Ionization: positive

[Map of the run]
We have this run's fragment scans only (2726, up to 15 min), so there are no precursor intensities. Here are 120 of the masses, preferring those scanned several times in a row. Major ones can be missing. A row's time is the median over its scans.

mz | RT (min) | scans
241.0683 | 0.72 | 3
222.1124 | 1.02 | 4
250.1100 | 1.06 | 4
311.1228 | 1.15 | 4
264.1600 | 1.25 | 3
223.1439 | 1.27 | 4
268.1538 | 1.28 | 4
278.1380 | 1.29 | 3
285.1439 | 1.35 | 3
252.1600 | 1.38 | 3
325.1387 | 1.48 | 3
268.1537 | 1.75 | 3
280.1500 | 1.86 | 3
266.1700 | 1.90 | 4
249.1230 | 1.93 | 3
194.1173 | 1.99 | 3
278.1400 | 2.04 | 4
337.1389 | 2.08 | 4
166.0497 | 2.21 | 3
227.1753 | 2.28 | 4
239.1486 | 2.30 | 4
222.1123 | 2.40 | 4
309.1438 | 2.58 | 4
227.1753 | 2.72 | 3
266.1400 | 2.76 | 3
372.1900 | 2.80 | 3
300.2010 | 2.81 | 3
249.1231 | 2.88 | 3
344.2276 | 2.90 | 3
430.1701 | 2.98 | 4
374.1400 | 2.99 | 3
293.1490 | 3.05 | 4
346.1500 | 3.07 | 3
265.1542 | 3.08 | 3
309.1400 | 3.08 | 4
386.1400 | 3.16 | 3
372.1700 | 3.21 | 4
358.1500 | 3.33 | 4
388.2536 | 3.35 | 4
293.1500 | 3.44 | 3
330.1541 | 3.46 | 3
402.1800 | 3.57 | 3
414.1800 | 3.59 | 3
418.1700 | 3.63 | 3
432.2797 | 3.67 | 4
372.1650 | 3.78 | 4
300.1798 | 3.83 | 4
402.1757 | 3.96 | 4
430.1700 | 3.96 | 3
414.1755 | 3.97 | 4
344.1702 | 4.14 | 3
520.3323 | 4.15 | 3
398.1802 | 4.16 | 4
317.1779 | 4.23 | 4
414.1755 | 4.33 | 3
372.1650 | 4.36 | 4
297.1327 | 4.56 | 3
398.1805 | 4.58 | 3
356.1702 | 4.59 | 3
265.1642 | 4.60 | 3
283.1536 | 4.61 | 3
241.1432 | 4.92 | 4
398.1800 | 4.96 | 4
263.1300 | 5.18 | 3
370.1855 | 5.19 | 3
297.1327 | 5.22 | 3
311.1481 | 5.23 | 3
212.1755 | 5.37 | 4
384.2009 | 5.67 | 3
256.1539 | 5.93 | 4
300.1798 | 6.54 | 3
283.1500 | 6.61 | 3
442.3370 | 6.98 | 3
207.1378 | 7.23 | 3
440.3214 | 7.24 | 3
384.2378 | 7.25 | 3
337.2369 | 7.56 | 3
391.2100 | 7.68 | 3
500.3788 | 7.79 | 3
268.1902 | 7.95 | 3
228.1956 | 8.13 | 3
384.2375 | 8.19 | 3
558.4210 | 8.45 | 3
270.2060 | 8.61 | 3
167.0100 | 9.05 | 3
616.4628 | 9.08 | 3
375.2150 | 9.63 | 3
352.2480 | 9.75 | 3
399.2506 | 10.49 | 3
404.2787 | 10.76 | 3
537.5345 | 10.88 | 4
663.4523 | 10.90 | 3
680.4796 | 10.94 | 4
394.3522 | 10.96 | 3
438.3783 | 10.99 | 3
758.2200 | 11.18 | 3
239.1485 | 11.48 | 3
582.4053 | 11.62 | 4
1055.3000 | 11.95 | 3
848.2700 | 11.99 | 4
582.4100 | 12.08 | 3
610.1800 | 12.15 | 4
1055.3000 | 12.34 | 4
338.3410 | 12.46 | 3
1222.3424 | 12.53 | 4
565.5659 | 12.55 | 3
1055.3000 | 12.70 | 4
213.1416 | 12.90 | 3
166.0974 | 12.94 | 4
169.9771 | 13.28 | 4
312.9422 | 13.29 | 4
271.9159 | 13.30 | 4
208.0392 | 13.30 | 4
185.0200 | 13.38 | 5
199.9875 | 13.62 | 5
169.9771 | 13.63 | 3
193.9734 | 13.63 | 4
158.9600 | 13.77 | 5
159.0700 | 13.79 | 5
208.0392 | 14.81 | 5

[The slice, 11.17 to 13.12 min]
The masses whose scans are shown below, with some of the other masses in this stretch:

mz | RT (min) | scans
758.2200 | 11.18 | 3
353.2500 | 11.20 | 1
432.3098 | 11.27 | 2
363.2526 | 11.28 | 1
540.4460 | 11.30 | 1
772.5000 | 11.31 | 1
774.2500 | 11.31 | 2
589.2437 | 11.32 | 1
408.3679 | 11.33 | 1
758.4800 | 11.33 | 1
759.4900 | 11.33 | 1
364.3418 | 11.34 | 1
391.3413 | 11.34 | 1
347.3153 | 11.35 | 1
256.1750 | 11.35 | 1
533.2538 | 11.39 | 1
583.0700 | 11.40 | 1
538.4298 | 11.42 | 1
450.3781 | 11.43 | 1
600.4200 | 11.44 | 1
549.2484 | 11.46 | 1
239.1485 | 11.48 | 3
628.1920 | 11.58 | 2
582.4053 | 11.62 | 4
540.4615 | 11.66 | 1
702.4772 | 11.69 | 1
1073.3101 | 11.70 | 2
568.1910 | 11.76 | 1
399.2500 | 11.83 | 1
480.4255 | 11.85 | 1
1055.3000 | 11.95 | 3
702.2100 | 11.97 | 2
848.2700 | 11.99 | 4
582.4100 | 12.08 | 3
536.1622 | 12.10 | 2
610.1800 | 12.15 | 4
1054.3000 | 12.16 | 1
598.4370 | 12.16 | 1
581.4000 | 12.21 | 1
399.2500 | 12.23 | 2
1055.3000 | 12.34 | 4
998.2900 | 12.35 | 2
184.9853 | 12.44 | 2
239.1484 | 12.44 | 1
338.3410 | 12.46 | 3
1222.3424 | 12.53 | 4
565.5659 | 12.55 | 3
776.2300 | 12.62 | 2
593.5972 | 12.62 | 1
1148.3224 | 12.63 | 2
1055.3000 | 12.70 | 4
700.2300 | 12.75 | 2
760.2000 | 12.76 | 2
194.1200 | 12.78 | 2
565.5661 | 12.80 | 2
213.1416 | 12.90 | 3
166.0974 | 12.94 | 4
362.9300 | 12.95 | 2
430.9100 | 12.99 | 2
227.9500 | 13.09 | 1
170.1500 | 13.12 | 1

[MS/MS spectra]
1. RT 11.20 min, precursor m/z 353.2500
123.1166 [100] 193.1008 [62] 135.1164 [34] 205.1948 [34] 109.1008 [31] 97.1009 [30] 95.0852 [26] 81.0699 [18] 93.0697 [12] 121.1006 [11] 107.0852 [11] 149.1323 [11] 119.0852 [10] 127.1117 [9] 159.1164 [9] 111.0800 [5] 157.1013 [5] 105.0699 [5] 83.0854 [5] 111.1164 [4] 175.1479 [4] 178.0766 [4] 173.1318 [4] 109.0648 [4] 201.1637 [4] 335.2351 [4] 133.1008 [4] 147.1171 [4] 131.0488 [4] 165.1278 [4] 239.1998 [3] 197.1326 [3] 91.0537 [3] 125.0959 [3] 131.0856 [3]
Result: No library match. Candidate ion formulas, none certain: C21H37O2S+ 0.84. If C21H37O2S+: peaks explained: 205.1948 C15H25+, 175.1479 C13H19+, 157.1013 C12H13+, 149.1323 C11H17+, 135.1164 C10H15+, 127.1117 C8H15O+, 123.1166 C9H15+, 119.0852 C9H11+, 111.1164 C8H15+, 111.0800 C7H11O+, 109.1008 C8H13+, 107.0852 C8H11+, 105.0699 C8H9+, 97.1009 C7H13+, 95.0852 C7H11+, 93.0697 C7H9+, 83.0854 C6H11+, 81.0699 C6H9+.

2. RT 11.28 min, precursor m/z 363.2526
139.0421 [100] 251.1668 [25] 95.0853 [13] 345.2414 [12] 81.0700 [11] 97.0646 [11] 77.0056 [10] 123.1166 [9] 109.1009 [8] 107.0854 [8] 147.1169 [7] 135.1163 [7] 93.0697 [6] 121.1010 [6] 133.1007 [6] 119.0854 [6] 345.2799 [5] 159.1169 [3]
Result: Ion formula probably C22H35O4+. Some main peaks are unassigned, so the spectrum may be mixed.

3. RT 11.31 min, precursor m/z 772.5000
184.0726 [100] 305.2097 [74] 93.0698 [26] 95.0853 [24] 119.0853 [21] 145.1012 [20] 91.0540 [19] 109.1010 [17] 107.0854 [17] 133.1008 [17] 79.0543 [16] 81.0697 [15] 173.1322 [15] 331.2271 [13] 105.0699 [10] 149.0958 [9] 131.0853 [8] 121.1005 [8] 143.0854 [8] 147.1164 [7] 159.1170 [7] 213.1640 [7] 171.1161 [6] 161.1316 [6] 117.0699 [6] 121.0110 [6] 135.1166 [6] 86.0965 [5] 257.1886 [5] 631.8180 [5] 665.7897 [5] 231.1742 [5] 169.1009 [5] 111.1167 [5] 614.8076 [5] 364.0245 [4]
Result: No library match. Formula: undetermined. By mass alone: 173.1322 C13H17+, 171.1161 C13H15+, 149.0958 C10H13O+, 147.1164 C11H15+, 143.0854 C11H11+, 135.1166 C10H15+, 131.0853 C10H11+, 119.0853 C9H11+, 117.0699 C9H9+, 109.1010 C8H13+, 107.0854 C8H11+, 105.0699 C8H9+, 95.0853 C7H11+, 93.0698 C7H9+, 91.0540 C7H7+, 86.0965 C5H12N+, 81.0697 C6H9+, 79.0543 C6H7+. Commonly read as 91.0540 (benzyl or tropylium), though other structures fit.

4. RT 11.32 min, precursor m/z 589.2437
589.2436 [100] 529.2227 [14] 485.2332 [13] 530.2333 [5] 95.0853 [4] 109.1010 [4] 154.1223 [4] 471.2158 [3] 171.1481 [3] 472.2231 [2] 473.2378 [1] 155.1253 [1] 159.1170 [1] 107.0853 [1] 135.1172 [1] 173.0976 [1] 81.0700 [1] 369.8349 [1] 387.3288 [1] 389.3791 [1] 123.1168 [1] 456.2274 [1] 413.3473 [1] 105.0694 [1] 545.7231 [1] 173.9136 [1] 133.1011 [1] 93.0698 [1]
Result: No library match. Formula: undetermined. Precursor loses C2H4O2 to 529.2227. By mass alone: 154.1223 C9H16NO+, 123.1168 C9H15+, 109.1010 C8H13+, 107.0853 C8H11+, 105.0694 C8H9+, 95.0853 C7H11+, 81.0700 C6H9+.

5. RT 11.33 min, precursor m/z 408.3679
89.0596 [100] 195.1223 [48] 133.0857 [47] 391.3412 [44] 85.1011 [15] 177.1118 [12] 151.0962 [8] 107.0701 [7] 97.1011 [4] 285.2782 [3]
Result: Tentatively 2-[2-[2-(2-tetradecoxyethoxy)ethoxy]ethoxy]ethanol, CCCCCCCCCCCCCCOCCOCCOCCOCCO or a related isomer (C22H46O5, [M+NH4]+). Likely class: Organooxygen compounds.
Peak assignments: m/z 85.1011 C6H13+; m/z 97.1011 C7H13+; m/z 107.0701 C4H11O3+; m/z 151.0962 C6H15O4+; m/z 195.1223 C8H19O5+; m/z 391.3412 C22H47O5+

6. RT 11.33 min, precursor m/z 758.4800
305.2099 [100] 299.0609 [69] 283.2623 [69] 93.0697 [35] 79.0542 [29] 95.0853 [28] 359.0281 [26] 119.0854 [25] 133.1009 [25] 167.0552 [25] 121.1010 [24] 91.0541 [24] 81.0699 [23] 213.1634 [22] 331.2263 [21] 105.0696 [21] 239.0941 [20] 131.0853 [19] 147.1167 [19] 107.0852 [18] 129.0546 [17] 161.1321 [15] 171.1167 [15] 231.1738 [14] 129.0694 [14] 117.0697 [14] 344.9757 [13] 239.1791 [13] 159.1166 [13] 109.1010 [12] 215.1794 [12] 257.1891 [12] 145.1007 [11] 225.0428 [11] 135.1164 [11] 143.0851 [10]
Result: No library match. Formula: undetermined. By mass alone: 171.1167 C13H15+, 161.1321 C12H17+, 147.1167 C11H15+, 143.0851 C11H11+, 135.1164 C10H15+, 131.0853 C10H11+, 129.0694 C10H9+, 129.0546 C6H9O3+, 119.0854 C9H11+, 117.0697 C9H9+, 109.1010 C8H13+, 107.0852 C8H11+, 105.0696 C8H9+, 95.0853 C7H11+, 93.0697 C7H9+, 91.0541 C7H7+, 81.0699 C6H9+, 79.0542 C6H7+. Commonly read as 91.0541 (benzyl or tropylium), though other structures fit.

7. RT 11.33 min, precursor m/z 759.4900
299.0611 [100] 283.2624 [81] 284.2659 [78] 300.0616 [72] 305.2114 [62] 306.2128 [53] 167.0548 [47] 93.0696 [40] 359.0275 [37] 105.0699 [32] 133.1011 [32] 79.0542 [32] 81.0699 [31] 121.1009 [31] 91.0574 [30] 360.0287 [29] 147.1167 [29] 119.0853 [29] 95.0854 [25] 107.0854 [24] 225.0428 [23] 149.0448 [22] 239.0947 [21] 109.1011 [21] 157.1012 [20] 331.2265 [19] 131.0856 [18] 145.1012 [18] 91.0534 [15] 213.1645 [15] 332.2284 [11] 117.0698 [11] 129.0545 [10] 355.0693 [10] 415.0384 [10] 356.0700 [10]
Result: Likely siloxane background ion. A better scan would help confirm this.

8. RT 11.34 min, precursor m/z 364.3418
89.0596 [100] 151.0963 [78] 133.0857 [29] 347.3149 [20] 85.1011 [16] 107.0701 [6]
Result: Tentatively 2-[2-(2-tetradecoxyethoxy)ethoxy]ethanol, CCCCCCCCCCCCCCOCCOCCOCCO or a related isomer (C20H42O4, [M+NH4]+). Likely class: Organooxygen compounds.
Peak assignments: m/z 85.1011 C6H13+; m/z 107.0701 C4H11O3+; m/z 151.0963 C6H15O4+; m/z 347.3149 C20H43O4+

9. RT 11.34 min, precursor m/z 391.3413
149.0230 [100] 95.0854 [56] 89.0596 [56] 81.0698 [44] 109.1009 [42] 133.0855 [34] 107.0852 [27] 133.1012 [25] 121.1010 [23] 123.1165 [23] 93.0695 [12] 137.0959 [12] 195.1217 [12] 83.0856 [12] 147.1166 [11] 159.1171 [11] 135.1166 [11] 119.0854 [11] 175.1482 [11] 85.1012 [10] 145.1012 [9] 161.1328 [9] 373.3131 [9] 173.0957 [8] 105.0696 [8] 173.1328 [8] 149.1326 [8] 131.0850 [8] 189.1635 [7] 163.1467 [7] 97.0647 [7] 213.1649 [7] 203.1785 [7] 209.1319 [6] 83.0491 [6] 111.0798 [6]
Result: Comes out with scan 5, and the two masses fit one molecule, C22H46O5, as [M+NH4]+ there and [M+H]+ here. That would make the ion C22H47O5+.
Peak assignments: m/z 81.0698 C6H9+; m/z 83.0491 C5H7O+; m/z 83.0856 C6H11+; m/z 85.1012 C6H13+; m/z 93.0695 C7H9+; m/z 95.0854 C7H11+; m/z 97.0647 C6H9O+; m/z 105.0696 C8H9+; m/z 107.0852 C8H11+; m/z 109.1009 C8H13+; m/z 111.0798 C7H11O+; m/z 119.0854 C9H11+; m/z 123.1165 C9H15+; m/z 131.0850 C10H11+; m/z 135.1166 C10H15+; m/z 137.0959 C9H13O+; m/z 147.1166 C11H15+; m/z 149.1326 C11H17+; m/z 161.1328 C12H17+; m/z 173.1328 C13H17+; m/z 175.1482 C13H19+; m/z 189.1635 C14H21+; m/z 195.1217 C8H19O5+; m/z 203.1785 C15H23+
Candidates for C22H46O5 [M+H]+, with the chance of each: 2-[2-[2-(2-tetradecoxyethoxy)ethoxy]ethoxy]ethanol, CCCCCCCCCCCCCCOCCOCCOCCOCCO (27%); none of these (73%)

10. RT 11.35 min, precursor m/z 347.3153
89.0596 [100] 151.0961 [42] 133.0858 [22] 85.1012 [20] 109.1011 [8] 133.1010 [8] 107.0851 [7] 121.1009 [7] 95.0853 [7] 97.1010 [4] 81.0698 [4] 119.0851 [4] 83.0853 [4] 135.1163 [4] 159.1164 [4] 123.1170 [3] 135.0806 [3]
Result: Comes out with scan 8, and together they fit one molecule, C20H42O4, as [M+NH4]+ there and [M+H]+ here. Tentatively 2-[2-(2-tetradecoxyethoxy)ethoxy]ethanol, CCCCCCCCCCCCCCOCCOCCOCCO or a related isomer (C20H42O4, [M+H]+). Likely class: Organooxygen compounds.
Peak assignments: m/z 81.0698 C6H9+; m/z 85.1012 C6H13+; m/z 95.0853 C7H11+; m/z 97.1010 C7H13+; m/z 107.0851 C8H11+; m/z 109.1011 C8H13+; m/z 151.0961 C6H15O4+

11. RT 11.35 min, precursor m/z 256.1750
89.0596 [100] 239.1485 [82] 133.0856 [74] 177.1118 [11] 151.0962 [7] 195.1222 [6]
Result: Likely pentaethylene glycol, OCCOCCOCCOCCOCCO or a close isomer (C10H22O6, [M+NH4]+). Likely class: Organooxygen compounds.
Peak assignments: m/z 89.0596 C4H9O2+; m/z 151.0962 C6H15O4+; m/z 177.1118 C8H17O4+; m/z 195.1222 C8H19O5+; m/z 239.1485 C10H23O6+
Candidates for C10H22O6 [M+NH4]+, with the chance of each: pentaethylene glycol, OCCOCCOCCOCCOCCO (46%); none of these (54%)

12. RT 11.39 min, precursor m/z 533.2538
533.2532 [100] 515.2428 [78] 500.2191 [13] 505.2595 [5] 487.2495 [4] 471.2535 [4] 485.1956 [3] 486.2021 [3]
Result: Ion C33H33N4O3+, likely [M+H]+ of C33H32N4O3; structure open.
Peak assignments: m/z 471.2535 C32H31N4+; m/z 487.2495 C32H31N4O+; m/z 500.2191 C32H28N4O2+•; m/z 505.2595 C32H33N4O2+; m/z 515.2428 C33H31N4O2+; m/z 533.2532 C33H33N4O3+ (precursor)

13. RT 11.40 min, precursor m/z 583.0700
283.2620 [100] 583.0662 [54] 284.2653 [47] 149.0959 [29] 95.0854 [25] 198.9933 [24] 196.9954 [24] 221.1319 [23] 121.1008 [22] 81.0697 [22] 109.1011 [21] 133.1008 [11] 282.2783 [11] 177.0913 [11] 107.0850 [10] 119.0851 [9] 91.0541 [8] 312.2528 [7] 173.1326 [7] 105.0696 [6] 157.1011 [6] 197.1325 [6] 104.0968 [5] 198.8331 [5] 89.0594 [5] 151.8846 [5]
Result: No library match. Formula: undetermined. By mass alone: 173.1326 C13H17+, 157.1011 C12H13+, 149.0959 C10H13O+, 119.0851 C9H11+, 109.1011 C8H13+, 107.0850 C8H11+, 105.0696 C8H9+, 95.0854 C7H11+, 91.0541 C7H7+, 89.0594 C4H9O2+, 81.0697 C6H9+.

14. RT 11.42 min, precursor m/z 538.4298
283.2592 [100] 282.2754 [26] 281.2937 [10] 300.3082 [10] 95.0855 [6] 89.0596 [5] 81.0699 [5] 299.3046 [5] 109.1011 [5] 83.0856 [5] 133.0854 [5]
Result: Ion formula probably C28H60NO8+. Some main peaks are unassigned, so the spectrum may be mixed.

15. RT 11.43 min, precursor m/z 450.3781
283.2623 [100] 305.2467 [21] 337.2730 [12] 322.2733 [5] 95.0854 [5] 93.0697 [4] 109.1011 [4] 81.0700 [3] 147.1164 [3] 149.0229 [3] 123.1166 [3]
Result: Composition C24H52NO6+; not identified further. Some main peaks are unassigned, so the spectrum may be mixed.

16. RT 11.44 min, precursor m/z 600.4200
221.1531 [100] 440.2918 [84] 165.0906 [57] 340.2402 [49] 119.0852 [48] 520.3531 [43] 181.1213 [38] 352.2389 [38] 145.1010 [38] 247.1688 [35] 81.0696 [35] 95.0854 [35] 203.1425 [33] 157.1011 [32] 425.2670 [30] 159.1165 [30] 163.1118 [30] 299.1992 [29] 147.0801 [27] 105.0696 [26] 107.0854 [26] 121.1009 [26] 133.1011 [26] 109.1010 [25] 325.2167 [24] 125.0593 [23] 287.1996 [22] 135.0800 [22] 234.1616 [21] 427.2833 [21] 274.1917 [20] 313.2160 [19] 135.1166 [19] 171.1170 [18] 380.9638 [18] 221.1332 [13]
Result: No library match. Candidate ion formulas, none certain: C33H63NO4PS+ 0.13. By mass alone: 171.1170 C13H15+, 163.1118 C11H15O+, 157.1011 C12H13+, 135.1166 C10H15+, 125.0593 C7H9O2+, 119.0852 C9H11+, 109.1010 C8H13+, 107.0854 C8H11+, 105.0696 C8H9+, 95.0854 C7H11+, 81.0696 C6H9+.

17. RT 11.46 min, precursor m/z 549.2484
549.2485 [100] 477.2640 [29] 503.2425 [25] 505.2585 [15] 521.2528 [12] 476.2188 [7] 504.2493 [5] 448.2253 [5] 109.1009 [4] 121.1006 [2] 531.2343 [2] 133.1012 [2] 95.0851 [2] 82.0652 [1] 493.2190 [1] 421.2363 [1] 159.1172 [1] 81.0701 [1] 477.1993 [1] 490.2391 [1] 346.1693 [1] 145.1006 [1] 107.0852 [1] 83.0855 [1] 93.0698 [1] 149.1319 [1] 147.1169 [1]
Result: Ion formula probably C33H33N4O4+.
Peak assignments: m/z 81.0701 C6H9+; m/z 82.0652 C5H8N+; m/z 95.0851 C7H11+; m/z 109.1009 C8H13+; m/z 448.2253 C31H30NO2+; m/z 476.2188 C30H28N4O2+•; m/z 477.2640 C31H33N4O+; m/z 503.2425 C32H31N4O2+; m/z 504.2493 C32H32N4O2+•; m/z 505.2585 C32H33N4O2+; m/z 521.2528 C32H33N4O3+; m/z 549.2485 C33H33N4O4+ (precursor)
Candidates for C33H32N4O4 [M+H]+, with the chance of each: C=Cc1c(C)c2cc3nc4c5c6[nH]c(cc7nc(cc1[nH]2)C(C)=C7CC)c(C)c6C(=O)OC5(O)C(=O)CCC4C3C (9%); C=CC1=C(C)c2cc3[nH]c(c4c5[nH]c(cc6nc(cc1n2)C(C)=C6CC)c(C)c5C(=O)OC4=O)C(CCC=O)C3C (in silico) (5%); none of these (86%)

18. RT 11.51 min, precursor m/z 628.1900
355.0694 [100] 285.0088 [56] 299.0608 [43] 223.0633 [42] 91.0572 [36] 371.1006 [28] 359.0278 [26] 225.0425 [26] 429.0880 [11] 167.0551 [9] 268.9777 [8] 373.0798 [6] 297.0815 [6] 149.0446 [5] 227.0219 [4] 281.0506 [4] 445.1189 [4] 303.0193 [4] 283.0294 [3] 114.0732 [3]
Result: Likely siloxane background ion.

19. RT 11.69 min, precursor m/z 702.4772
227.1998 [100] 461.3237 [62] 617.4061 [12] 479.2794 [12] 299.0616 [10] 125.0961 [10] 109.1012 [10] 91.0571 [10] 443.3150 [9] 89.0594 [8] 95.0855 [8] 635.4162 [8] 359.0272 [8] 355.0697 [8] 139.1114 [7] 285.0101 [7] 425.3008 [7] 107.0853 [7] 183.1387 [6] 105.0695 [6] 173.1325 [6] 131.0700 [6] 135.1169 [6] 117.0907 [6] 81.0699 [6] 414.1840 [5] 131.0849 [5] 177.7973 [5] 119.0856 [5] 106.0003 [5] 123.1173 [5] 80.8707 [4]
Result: [M+NH4]+ of C37H64O11; best candidate, uncertain: Kijimicin, CCC(O)C1(C)CC(C)C(O)(C2CC(C)C(C3(C)CCC(C4CCC5(O4)OC(C(C)C(OC)C(C)C(=O)O)C(C)C(OC)C5C)O3)O2)O1.
Peak assignments: m/z 81.0699 C6H9+; m/z 95.0855 C7H11+; m/z 105.0695 C8H9+; m/z 107.0853 C8H11+; m/z 109.1012 C8H13+; m/z 117.0907 C6H13O2+; m/z 119.0856 C9H11+; m/z 123.1173 C9H15+; m/z 125.0961 C8H13O+; m/z 131.0700 C6H11O3+; m/z 131.0849 C10H11+; m/z 135.1169 C10H15+; m/z 139.1114 C9H15O+; m/z 173.1325 C13H17+; m/z 227.1998 C14H27O2+; m/z 635.4162 C36H59O9+
Candidates for C37H64O11 [M+NH4]+, with the chance of each: Kijimicin, CCC(O)C1(C)CC(C)C(O)(C2CC(C)C(C3(C)CCC(C4CCC5(O4)OC(C(C)C(OC)C(C)C(=O)O)C(C)C(OC)C5C)O3)O2)O1 (68%); none of these (32%)

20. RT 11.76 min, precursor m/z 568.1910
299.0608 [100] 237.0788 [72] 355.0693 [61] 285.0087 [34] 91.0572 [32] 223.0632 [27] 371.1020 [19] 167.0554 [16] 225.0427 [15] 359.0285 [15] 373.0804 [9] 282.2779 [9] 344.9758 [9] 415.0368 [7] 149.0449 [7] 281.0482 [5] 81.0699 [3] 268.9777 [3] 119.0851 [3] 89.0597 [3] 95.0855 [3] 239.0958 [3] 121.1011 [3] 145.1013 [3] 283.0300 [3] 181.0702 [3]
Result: Likely siloxane background ion.

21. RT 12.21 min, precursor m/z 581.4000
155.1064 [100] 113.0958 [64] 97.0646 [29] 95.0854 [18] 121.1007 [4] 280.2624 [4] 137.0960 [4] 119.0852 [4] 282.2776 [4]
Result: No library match. Candidate ion formulas, none certain: C28H57N2O10+ 0.26. By mass alone: 155.1064 C9H15O2+, 113.0958 C7H13O+, 97.0646 C6H9O+, 95.0854 C7H11+.

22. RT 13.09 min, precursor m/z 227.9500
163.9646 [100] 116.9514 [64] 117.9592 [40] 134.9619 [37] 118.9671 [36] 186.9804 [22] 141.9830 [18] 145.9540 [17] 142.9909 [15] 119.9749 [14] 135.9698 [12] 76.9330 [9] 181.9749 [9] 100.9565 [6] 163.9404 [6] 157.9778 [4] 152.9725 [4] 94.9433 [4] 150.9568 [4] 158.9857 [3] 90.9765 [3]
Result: Likely inorganic or metal-containing ion.

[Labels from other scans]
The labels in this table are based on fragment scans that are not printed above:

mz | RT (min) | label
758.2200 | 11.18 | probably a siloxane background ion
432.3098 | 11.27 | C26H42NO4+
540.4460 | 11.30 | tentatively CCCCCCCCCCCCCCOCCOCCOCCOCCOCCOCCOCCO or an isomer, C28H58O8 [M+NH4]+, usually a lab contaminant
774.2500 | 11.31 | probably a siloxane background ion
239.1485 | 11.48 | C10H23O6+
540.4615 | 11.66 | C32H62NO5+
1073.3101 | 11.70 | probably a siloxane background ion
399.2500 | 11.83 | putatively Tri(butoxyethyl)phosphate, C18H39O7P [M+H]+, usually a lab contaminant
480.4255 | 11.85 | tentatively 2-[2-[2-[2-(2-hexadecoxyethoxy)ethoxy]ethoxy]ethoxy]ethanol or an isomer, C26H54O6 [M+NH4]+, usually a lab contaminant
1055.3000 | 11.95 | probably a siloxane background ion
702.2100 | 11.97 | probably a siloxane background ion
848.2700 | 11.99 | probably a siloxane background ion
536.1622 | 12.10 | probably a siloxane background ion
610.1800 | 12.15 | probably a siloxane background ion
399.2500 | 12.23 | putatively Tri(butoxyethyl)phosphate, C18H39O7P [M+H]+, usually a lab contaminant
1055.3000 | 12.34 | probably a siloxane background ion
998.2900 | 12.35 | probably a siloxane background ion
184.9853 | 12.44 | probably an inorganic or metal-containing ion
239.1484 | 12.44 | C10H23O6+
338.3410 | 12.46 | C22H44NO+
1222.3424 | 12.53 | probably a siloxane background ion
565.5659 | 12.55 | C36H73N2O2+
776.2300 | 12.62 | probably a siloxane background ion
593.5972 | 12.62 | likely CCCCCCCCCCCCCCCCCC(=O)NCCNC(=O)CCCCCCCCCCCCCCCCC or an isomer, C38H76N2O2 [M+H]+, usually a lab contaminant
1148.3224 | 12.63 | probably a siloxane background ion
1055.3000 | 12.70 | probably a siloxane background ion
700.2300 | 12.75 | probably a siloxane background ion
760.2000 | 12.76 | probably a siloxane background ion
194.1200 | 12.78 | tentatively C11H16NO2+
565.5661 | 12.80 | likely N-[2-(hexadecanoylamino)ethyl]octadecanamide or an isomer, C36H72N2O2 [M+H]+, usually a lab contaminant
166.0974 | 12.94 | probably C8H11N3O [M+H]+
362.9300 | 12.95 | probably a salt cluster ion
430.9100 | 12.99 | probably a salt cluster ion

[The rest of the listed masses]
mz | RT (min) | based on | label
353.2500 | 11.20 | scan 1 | not assigned
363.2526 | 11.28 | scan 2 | tentatively C22H35O4+ (the spectrum may be mixed)
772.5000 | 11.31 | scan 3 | not assigned
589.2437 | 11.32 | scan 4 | not assigned
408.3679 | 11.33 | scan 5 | tentatively 2-[2-[2-(2-tetradecoxyethoxy)ethoxy]ethoxy]ethanol or an isomer, C22H46O5 [M+NH4]+, usually a lab contaminant
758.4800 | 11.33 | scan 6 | not assigned
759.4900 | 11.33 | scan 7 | probably a siloxane background ion
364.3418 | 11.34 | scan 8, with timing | probably [M+NH4]+ of the molecule that gives 347.3153 (tentatively 2-[2-(2-tetradecoxyethoxy)ethoxy]ethanol or an isomer), usually a lab contaminant
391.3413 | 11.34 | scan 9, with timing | probably [M+H]+ of the molecule that gives 408.3679 (C22H46O5), usually a lab contaminant
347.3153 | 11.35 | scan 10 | tentatively 2-[2-(2-tetradecoxyethoxy)ethoxy]ethanol or an isomer, C20H42O4 [M+H]+, usually a lab contaminant
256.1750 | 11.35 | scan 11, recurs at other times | likely pentaethylene glycol or an isomer, C10H22O6 [M+NH4]+, usually a lab contaminant (perhaps background, or a peak's tail)
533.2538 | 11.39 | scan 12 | probably C33H32N4O3 [M+H]+
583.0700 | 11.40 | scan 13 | not assigned
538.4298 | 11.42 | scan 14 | tentatively C28H60NO8+ (the spectrum may be mixed)
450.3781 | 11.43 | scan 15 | probably C24H52NO6+ (the spectrum may be mixed)
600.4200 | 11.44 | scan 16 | not assigned
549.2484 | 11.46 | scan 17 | tentatively C33H33N4O4+
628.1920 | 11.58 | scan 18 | probably a siloxane background ion
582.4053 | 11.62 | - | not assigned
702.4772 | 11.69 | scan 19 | tentatively Kijimicin, C37H64O11 [M+NH4]+
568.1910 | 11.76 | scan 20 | probably a siloxane background ion
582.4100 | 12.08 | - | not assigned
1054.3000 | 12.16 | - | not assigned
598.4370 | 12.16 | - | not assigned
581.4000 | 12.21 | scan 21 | not assigned
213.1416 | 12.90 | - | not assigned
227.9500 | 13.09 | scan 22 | probably an inorganic or metal-containing ion
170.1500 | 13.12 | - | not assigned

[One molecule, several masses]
- At 11.33 min, 2 masses probably come from one molecule, tentatively 2-[2-[2-(2-tetradecoxyethoxy)ethoxy]ethoxy]ethanol or an isomer (C22H46O5), usually a lab contaminant: 408.3679 [M+NH4]+ and 391.3413 [M+H]+.
- At 11.35 min, 2 masses probably come from one molecule, tentatively 2-[2-(2-tetradecoxyethoxy)ethoxy]ethanol or an isomer (C20H42O4), usually a lab contaminant: 347.3153 [M+H]+ and 364.3418 [M+NH4]+.